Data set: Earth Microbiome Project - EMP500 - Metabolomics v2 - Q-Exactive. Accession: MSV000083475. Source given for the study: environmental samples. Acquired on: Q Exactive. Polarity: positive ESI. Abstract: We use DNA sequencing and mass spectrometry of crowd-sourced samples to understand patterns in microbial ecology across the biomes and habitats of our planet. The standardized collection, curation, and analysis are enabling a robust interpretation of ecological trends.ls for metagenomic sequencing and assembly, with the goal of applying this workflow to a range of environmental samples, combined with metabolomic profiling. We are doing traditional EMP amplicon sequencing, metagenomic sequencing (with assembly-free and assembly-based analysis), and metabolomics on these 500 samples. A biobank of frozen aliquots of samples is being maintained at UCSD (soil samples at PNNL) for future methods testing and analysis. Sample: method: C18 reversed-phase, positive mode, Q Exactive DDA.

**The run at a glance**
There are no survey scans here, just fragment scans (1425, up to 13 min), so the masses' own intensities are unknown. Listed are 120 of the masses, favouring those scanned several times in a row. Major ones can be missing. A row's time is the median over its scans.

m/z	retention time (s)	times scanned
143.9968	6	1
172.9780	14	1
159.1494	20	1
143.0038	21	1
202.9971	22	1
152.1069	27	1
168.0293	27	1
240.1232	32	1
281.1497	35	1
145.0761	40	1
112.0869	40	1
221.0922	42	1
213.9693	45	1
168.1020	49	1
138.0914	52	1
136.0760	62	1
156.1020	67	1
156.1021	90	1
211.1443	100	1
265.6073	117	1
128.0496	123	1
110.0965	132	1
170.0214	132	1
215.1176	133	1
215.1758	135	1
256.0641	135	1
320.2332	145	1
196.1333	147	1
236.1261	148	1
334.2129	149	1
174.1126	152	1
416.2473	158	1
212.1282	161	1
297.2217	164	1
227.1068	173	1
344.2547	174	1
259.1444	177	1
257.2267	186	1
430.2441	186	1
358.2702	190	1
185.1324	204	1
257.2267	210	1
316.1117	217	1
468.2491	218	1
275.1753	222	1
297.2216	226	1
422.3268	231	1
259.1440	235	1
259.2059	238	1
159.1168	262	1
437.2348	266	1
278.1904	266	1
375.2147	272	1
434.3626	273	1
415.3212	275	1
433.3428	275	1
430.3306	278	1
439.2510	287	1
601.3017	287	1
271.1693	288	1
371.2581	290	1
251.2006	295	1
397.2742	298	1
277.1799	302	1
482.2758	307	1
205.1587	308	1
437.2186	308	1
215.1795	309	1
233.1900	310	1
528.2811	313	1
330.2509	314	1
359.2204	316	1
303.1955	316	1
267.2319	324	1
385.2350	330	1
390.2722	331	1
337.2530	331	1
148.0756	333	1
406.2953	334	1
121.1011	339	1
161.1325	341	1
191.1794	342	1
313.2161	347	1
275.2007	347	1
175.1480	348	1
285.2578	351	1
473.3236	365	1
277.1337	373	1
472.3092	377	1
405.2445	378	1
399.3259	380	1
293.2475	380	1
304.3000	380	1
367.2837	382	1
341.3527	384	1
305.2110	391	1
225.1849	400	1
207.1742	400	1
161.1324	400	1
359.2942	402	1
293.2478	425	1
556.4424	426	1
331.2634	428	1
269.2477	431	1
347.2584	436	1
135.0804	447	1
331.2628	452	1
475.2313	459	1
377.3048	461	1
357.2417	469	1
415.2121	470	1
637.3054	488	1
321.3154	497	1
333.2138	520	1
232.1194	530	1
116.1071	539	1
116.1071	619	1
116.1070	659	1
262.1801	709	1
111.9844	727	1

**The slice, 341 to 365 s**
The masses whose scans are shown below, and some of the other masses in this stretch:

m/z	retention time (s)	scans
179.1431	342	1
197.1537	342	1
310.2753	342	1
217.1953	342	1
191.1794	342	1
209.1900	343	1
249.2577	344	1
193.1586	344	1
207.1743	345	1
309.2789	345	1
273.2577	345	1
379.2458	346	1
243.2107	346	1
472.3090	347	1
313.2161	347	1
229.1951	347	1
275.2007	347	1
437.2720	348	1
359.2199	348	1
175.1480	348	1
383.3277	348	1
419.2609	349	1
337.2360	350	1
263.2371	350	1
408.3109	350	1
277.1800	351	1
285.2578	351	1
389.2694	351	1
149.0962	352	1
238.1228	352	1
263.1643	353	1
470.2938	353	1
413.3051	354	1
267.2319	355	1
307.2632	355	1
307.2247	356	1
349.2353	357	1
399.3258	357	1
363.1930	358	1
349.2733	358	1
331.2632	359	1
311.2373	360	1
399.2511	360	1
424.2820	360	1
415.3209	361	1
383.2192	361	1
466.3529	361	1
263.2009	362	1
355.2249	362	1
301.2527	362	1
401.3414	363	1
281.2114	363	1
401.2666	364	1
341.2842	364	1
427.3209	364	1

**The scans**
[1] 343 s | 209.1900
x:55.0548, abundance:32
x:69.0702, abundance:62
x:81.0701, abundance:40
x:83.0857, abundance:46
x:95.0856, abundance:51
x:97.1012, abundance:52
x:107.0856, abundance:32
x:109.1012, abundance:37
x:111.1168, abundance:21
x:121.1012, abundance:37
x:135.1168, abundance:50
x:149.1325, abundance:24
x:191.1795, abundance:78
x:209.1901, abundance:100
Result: Neutral losses: H2O (water) to 191.1795. Lipid FA 14:1 (C14H26O2, [M+H-H2O]+), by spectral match. Compound class: fatty acid.

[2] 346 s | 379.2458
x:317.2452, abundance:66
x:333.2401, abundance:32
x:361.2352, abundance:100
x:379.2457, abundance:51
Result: Neutral losses: H2O to 361.2352, CH2O2 to 333.2401. Peaks explained: 361.2352 C20H34NaO4+, 333.2401 C19H34NaO3+, 317.2452 C19H34NaO2+. Ion C20H36NaO5+, likely [M+Na]+ of C20H36O5; structure open.

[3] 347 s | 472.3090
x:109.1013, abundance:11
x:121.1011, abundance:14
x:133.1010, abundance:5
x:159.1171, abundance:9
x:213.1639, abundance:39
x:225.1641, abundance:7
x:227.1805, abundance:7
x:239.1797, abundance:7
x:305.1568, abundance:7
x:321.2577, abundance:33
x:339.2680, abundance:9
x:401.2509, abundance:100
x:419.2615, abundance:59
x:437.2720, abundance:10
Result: Fragment formulas: 437.2720 C25H41O4S+, 419.2615 C25H39O3S+, 401.2509 C25H37O2S+, 321.2577 C24H33+, 213.1639 C16H21+, 109.1013 C8H13+. Ion C25H46NO5S+, likely [M+NH4]+ of C25H42O5S; structure open. Likely class: Steroids and steroid derivatives.

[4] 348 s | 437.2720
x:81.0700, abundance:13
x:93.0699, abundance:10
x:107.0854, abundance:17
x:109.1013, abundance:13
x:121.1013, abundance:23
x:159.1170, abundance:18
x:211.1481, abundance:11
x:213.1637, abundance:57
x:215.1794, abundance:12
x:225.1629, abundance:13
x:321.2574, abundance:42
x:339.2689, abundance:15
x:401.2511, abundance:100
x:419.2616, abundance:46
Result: Appears at about the same time as scan 3, and together they fit one molecule, C25H42O5S, as [M+NH4]+ there and [M+H-H2O]+ here. That would make the ion C25H41O4S+.

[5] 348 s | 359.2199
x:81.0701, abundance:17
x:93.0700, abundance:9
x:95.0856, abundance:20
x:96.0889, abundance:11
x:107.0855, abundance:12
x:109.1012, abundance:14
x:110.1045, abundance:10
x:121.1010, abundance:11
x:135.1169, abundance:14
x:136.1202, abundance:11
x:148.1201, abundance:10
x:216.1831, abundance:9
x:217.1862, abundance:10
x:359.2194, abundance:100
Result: Ion formula probably C20H32NaO4+. A better scan would help confirm this.

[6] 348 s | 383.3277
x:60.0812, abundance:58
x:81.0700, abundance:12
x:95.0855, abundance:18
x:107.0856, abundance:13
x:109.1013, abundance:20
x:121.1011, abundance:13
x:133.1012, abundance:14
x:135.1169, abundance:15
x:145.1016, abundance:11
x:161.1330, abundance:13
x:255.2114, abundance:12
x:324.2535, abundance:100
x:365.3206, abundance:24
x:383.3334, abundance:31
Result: Neutral losses: C3H9N to 324.2535. Tentative formulas, best first: C22H43N2O3+ 0.85. Top candidate: [M+H]+ of C22H42N2O3. If C22H43N2O3+: peaks explained: 324.2535 C19H34NO3+, 161.1330 C12H17+, 109.1013 C8H13+, 107.0856 C8H11+, 95.0855 C7H11+, 60.0812 C3H10N+. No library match.

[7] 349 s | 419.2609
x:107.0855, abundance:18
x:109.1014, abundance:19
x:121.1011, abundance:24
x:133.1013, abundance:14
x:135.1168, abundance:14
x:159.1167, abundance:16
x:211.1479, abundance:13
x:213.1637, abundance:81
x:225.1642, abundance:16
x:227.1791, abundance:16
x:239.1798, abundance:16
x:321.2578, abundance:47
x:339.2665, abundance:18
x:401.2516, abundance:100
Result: Elutes with scan 3, and together they fit one molecule, C25H42O5S, as [M+NH4]+ there and [M+H-2H2O]+ here. From this scan alone: Tentative formulas, best first: C25H39O3S+ 0.85. If C25H39O3S+: fragments: 401.2516 C25H37O2S+, 213.1637 C16H21+. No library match.

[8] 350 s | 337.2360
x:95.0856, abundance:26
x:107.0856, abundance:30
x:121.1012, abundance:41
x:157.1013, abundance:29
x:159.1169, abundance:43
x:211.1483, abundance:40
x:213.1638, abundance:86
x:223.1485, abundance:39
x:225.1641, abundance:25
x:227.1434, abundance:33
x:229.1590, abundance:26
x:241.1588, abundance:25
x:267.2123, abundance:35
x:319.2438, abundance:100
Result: Fragment formulas: 225.1641 C17H21+, 223.1485 C17H19+, 159.1169 C12H15+, 157.1013 C12H13+, 107.0856 C8H11+, 95.0856 C7H11+. Ion formula probably C20H33O4+.

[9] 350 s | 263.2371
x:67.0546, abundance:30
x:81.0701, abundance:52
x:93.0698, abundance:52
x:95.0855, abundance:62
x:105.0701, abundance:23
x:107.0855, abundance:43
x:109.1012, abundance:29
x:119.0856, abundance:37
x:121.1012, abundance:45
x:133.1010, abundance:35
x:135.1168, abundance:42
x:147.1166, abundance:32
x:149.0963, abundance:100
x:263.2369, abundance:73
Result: Assigned ions: 149.0963 C10H13O+, 95.0855 C7H11+. The ion is C18H31O+. Likely class: Fatty Acyls.

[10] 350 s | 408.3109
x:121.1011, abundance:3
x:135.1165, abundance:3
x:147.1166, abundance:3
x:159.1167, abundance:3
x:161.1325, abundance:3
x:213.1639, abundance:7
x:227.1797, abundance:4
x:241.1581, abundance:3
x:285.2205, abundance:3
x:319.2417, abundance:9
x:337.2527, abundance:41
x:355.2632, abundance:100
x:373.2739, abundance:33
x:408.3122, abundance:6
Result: Neutral losses: H2O + NH3 to 373.2739. Assigned ions: 355.2632 C24H35O2+, 337.2527 C24H33O+. Tentatively 7alpha-hydroxy-3-oxo-5beta-cholan-24-oate, CC(CCC(=O)O)C1CCC2C3C(O)CC4CC(=O)CCC4(C)C3CCC12C or a related isomer (C24H38O4, [M+NH4]+). Likely class: Steroids and steroid derivatives.

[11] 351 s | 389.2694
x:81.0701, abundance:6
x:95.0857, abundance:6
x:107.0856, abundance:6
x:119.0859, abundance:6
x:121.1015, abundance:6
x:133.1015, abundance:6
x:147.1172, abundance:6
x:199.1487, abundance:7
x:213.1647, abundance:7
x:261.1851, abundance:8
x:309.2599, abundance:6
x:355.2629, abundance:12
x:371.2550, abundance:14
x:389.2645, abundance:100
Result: Small ions: 119.0859 C9H11+, 107.0856 C8H11+, 95.0857 C7H11+, 81.0701 C6H9+. No confident formula. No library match.

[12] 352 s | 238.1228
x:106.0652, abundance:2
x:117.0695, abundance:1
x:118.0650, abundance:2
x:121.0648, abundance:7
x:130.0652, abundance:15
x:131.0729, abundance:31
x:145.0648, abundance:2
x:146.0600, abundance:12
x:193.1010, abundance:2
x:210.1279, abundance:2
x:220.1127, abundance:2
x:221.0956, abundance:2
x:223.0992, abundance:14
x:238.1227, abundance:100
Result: Assigned product ions: 146.0600 C9H8NO+, 130.0652 C9H8N+, 121.0648 C8H9O+. Ion C16H16NO+, likely [M+H]+ of C16H15NO; structure open.

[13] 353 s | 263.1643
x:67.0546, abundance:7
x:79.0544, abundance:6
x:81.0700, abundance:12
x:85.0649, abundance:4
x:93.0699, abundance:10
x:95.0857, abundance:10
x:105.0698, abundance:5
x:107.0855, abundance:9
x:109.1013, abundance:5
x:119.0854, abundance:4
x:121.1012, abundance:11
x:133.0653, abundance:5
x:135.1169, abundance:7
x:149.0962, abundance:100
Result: Assigned ions: 149.0962 C10H13O+, 93.0699 C7H9+, 81.0700 C6H9+. Ion C16H23O3+, likely [M+H]+ of C16H22O3; structure open.

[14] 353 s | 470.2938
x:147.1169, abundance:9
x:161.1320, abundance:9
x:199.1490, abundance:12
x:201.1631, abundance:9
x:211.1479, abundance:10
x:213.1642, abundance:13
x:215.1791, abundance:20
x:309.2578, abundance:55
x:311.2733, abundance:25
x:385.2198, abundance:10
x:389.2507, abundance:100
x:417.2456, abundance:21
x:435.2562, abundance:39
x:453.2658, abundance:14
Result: Neutral losses: H2O + NH3 to 435.2562. Fragments: 435.2562 C25H39O4S+, 417.2456 C25H37O3S+, 389.2507 C24H37O2S+, 311.2733 C23H35+, 309.2578 C23H33+, 215.1791 C16H23+. Ion C25H44NO5S+, likely [M+NH4]+ of C25H40O5S; structure open.

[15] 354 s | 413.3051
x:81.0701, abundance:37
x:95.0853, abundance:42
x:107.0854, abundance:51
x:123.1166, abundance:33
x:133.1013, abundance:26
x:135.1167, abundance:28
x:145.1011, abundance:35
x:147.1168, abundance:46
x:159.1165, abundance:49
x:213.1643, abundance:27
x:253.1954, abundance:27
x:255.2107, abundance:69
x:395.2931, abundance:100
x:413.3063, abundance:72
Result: Fragment formulas: 255.2107 C19H27+, 107.0854 C8H11+. The ion is C27H41O3+. Likely class: Steroids and steroid derivatives.

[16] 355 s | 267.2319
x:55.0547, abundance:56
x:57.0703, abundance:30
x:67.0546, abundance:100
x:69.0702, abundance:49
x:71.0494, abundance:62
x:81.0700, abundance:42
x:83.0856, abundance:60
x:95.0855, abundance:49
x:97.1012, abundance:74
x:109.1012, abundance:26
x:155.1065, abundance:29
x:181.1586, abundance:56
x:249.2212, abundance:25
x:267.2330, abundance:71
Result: Assigned ions: 97.1012 C7H13+, 83.0856 C6H11+, 71.0494 C4H7O+, 67.0546 C5H7+. Ion C17H31O2+, likely [M+H]+ of C17H30O2; structure open.

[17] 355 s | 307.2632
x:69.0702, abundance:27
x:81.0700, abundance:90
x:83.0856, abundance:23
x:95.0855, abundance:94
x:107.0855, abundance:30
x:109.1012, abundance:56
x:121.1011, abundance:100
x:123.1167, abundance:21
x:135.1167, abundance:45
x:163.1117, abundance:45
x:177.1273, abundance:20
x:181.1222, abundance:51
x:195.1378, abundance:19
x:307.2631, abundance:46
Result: Assigned ions: 181.1222 C11H17O2+, 163.1117 C11H15O+, 109.1012 C8H13+, 107.0855 C8H11+, 95.0855 C7H11+, 81.0700 C6H9+. Ion C20H35O2+, likely [M+H]+ of C20H34O2; structure open.

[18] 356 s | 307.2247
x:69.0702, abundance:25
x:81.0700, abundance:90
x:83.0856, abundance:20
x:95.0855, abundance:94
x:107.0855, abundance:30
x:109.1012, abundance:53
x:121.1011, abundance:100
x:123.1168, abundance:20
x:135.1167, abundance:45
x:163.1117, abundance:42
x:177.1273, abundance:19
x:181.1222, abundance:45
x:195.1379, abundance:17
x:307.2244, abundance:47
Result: Small ions: 109.1012 C8H13+, 107.0855 C8H11+, 95.0855 C7H11+, 81.0700 C6H9+, 69.0702 C5H9+. Tentative formulas, best first: C17H32NaO3+ 0.09. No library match.

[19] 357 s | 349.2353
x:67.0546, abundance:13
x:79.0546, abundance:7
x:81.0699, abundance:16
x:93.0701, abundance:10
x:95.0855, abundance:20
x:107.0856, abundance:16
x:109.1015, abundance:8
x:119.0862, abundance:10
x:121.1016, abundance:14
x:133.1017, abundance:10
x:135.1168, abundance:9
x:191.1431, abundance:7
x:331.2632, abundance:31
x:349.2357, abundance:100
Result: Ion formula probably C19H34NaO4+. A better scan would help confirm this.

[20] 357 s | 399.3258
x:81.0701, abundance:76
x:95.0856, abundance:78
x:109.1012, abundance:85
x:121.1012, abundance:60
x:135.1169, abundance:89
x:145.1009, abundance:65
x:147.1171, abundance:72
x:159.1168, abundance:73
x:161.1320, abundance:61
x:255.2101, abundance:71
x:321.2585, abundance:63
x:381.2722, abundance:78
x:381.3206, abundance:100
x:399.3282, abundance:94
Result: The ion is C27H43O2+. Likely class: Steroids and steroid derivatives. A better scan would help confirm this.
Ranked candidates:
  3beta,7beta-Dihydroxy-5beta-cholestan-26-oic acid, CC(CCCC(C)C1CCC2C3C(O)CC4CC(O)CCC4(C)C3CCC12C)C(=O)O as [M+H-2H2O]+ 0.19
  3-hydroxy-5-cholestenoic acid, CC(CCCC(C)C1CCC2C3CC=C4CC(O)CCC4(C)C3CCC12C)C(=O)O as [M+H-H2O]+ 0.18
  not listed 0.63

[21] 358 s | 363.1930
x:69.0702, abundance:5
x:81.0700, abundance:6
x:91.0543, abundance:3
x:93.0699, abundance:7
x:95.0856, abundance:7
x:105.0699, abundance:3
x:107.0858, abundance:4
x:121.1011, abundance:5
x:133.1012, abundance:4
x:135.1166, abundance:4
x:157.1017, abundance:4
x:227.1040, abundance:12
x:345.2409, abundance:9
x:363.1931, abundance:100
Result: The ion is C22H28NaO3+. Another ion of the same compound would help confirm this.

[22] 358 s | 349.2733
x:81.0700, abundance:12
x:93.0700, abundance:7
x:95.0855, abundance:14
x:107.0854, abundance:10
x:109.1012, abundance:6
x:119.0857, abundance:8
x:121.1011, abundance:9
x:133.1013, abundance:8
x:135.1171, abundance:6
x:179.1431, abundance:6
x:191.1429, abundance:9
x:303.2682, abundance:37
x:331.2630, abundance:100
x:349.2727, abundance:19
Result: Peaks explained: 331.2630 C22H35O2+, 303.2682 C21H35O+. The ion is C22H37O3+.
Ranked candidates for C22H36O3 [M+H]+:
  CC=Cc1oc(CCCCCCCCCCCCC(=O)O)c(C)c1C (in silico) 0.06
  CCCC=Cc1oc(CCCCCCCCCCC(=O)O)c(C)c1C 0.06
  not listed 0.88

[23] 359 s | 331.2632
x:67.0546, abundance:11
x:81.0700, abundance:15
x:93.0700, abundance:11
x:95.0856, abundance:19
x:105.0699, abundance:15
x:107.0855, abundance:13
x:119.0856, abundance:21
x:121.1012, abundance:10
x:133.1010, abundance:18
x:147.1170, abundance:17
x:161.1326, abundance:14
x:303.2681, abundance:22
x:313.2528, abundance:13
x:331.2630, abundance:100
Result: Peaks explained: 303.2681 C21H35O+, 119.0856 C9H11+, 95.0856 C7H11+. The ion is C22H35O2+.

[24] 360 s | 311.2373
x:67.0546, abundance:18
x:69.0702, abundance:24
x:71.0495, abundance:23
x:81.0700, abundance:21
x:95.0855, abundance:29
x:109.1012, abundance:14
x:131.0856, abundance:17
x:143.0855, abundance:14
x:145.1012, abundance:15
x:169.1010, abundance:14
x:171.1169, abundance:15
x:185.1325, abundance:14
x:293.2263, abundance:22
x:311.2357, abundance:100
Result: Fragments: 293.2263 C22H29+, 95.0855 C7H11+, 81.0700 C6H9+, 71.0495 C4H7O+, 69.0702 C5H9+, 67.0546 C5H7+. The ion is C22H31O+.

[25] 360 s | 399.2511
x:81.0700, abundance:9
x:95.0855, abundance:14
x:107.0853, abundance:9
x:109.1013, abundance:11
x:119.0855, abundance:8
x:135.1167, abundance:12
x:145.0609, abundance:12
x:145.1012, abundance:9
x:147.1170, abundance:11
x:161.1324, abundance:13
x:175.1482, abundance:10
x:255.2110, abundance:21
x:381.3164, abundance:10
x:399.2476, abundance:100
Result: Small ions: 161.1324 C12H17+, 145.0609 C5H9N2O3+, 109.1013 C8H13+, 95.0855 C7H11+, 81.0700 C6H9+. No confident formula. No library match.

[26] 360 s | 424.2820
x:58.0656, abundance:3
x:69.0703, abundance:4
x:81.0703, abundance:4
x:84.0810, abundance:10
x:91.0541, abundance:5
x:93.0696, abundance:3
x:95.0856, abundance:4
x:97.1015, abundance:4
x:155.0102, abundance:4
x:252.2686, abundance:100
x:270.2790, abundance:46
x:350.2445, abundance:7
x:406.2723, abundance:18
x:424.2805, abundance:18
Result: Peaks explained: 406.2723 C20H41NO5P+, 350.2445 C17H37NO4P+, 270.2790 C17H36NO+, 252.2686 C17H34N+, 155.0102 C3H8O5P+, 84.0810 C5H10N+. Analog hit: LPE O-16:1 | [M+H]+ | delta -14.0157 | -CH2. Likely C20H42NO6P, observed as [M+H]+. Likely change: one CH2 fewer (demethylated form or lower homolog). The formula is firmer than the structure.

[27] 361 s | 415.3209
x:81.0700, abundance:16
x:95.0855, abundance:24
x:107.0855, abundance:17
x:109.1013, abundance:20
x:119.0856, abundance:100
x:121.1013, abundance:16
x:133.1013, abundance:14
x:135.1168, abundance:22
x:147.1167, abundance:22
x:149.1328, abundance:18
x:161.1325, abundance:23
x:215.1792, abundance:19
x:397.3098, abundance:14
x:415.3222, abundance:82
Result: The ion is C27H43O3+. Likely class: Steroids and steroid derivatives.

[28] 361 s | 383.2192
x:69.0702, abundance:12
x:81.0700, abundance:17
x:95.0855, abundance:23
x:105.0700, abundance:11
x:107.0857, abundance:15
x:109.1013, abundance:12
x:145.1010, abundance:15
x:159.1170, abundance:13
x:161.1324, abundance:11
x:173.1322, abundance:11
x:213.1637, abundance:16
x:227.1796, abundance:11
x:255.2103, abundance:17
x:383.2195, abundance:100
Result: Assigned ions: 255.2103 C19H27+, 95.0855 C7H11+, 81.0700 C6H9+. Ion formula probably C22H32NaO4+.

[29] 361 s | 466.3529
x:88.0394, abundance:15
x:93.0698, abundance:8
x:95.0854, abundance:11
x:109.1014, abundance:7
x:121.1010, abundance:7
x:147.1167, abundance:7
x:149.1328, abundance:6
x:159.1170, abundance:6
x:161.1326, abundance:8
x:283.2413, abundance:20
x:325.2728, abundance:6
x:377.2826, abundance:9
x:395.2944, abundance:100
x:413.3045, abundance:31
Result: Peaks explained: 413.3045 C27H41O3+, 395.2944 C27H39O2+, 161.1326 C12H17+, 95.0854 C7H11+. The ion is C27H48NO5+. Likely class: Steroids and steroid derivatives.

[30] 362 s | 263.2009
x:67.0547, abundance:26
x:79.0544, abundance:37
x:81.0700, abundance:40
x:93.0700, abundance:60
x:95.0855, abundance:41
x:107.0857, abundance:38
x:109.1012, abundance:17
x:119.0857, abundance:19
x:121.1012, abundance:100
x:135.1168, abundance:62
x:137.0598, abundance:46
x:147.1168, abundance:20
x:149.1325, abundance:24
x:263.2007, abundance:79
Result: Assigned product ions: 137.0598 C8H9O2+, 95.0855 C7H11+, 93.0700 C7H9+. A weak lead: FA 17:3;O, C17H28O3, [M+H-H2O]+.

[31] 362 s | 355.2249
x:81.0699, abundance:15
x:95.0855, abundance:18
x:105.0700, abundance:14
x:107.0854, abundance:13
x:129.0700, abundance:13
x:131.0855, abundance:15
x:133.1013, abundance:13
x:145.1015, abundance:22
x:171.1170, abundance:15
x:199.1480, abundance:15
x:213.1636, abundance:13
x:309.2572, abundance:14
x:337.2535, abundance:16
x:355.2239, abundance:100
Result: Peaks explained: 131.0855 C10H11+, 95.0855 C7H11+. Ion formula probably C21H32NaO3+.

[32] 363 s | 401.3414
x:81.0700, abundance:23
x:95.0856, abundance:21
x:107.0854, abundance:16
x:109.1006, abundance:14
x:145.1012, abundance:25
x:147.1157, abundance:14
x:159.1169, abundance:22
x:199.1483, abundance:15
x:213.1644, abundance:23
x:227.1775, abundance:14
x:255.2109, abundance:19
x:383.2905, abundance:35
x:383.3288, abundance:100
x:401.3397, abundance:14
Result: Peaks explained: 213.1644 C16H21+, 159.1169 C12H15+, 95.0856 C7H11+, 81.0700 C6H9+. The ion is C27H45O2+. Likely class: Steroids and steroid derivatives.

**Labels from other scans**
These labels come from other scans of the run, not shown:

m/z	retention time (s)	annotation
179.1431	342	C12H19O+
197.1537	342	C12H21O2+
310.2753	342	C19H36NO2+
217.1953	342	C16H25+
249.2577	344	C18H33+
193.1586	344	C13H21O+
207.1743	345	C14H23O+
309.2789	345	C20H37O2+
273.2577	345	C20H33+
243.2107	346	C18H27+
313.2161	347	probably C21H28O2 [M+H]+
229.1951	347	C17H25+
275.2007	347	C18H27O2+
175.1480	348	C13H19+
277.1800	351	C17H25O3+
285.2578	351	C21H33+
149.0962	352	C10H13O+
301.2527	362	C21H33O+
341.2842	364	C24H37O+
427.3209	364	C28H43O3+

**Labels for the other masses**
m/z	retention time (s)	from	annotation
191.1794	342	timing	probably [M+H-2H2O]+ of the molecule that gives 209.1900 (putatively FA 14:1)
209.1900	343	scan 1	putatively FA 14:1, C14H26O2 [M+H-H2O]+
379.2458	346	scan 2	probably C20H36O5 [M+Na]+
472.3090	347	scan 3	probably C25H42O5S [M+NH4]+
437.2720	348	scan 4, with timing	probably [M+H-H2O]+ of the molecule that gives 472.3090 (C25H42O5S)
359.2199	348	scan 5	tentatively C20H32NaO4+
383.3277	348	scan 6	unknown
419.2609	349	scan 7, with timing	probably [M+H-2H2O]+ of the molecule that gives 472.3090 (C25H42O5S)
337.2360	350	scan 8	tentatively C20H33O4+
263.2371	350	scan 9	C18H31O+
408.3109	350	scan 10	tentatively 7alpha-hydroxy-3-oxo-5beta-cholan-24-oate or an isomer, C24H38O4 [M+NH4]+
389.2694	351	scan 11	unknown
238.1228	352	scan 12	probably C16H15NO [M+H]+
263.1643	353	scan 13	probably C16H22O3 [M+H]+
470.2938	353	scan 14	probably C25H40O5S [M+NH4]+
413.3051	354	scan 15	C27H41O3+
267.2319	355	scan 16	probably C17H30O2 [M+H]+
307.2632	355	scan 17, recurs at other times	probably C20H34O2 [M+H]+ (perhaps background, or a peak's tail)
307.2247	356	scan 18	unknown
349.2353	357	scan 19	tentatively C19H34NaO4+
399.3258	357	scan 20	probably C27H43O2+
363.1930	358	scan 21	probably C22H28NaO3+
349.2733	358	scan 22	C22H37O3+
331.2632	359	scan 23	C22H35O2+
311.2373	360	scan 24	C22H31O+
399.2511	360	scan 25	unknown
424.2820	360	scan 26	probably C20H42NO6P [M+H]+
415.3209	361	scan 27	C27H43O3+
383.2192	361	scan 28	tentatively C22H32NaO4+
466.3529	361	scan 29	C27H48NO5+
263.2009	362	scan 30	tentatively FA 17:3;O, C17H28O3 [M+H-H2O]+
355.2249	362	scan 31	tentatively C21H32NaO3+
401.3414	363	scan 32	C27H45O2+
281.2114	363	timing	probably [M+H]+ of the molecule that gives 263.2009 (tentatively FA 17:3;O)
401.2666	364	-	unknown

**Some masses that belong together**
- At 343 s, 2 masses probably come from one molecule, putatively FA 14:1 (C14H26O2): 209.1900 [M+H-H2O]+ and 191.1794 [M+H-2H2O]+.
- At 347 s, 3 masses probably come from one molecule, C25H42O5S: 472.3090 [M+NH4]+, 437.2720 [M+H-H2O]+ and 419.2609 [M+H-2H2O]+.
- At 362 s, 2 masses probably come from one molecule, tentatively FA 17:3;O (C17H28O3): 263.2009 [M+H-H2O]+ and 281.2114 [M+H]+.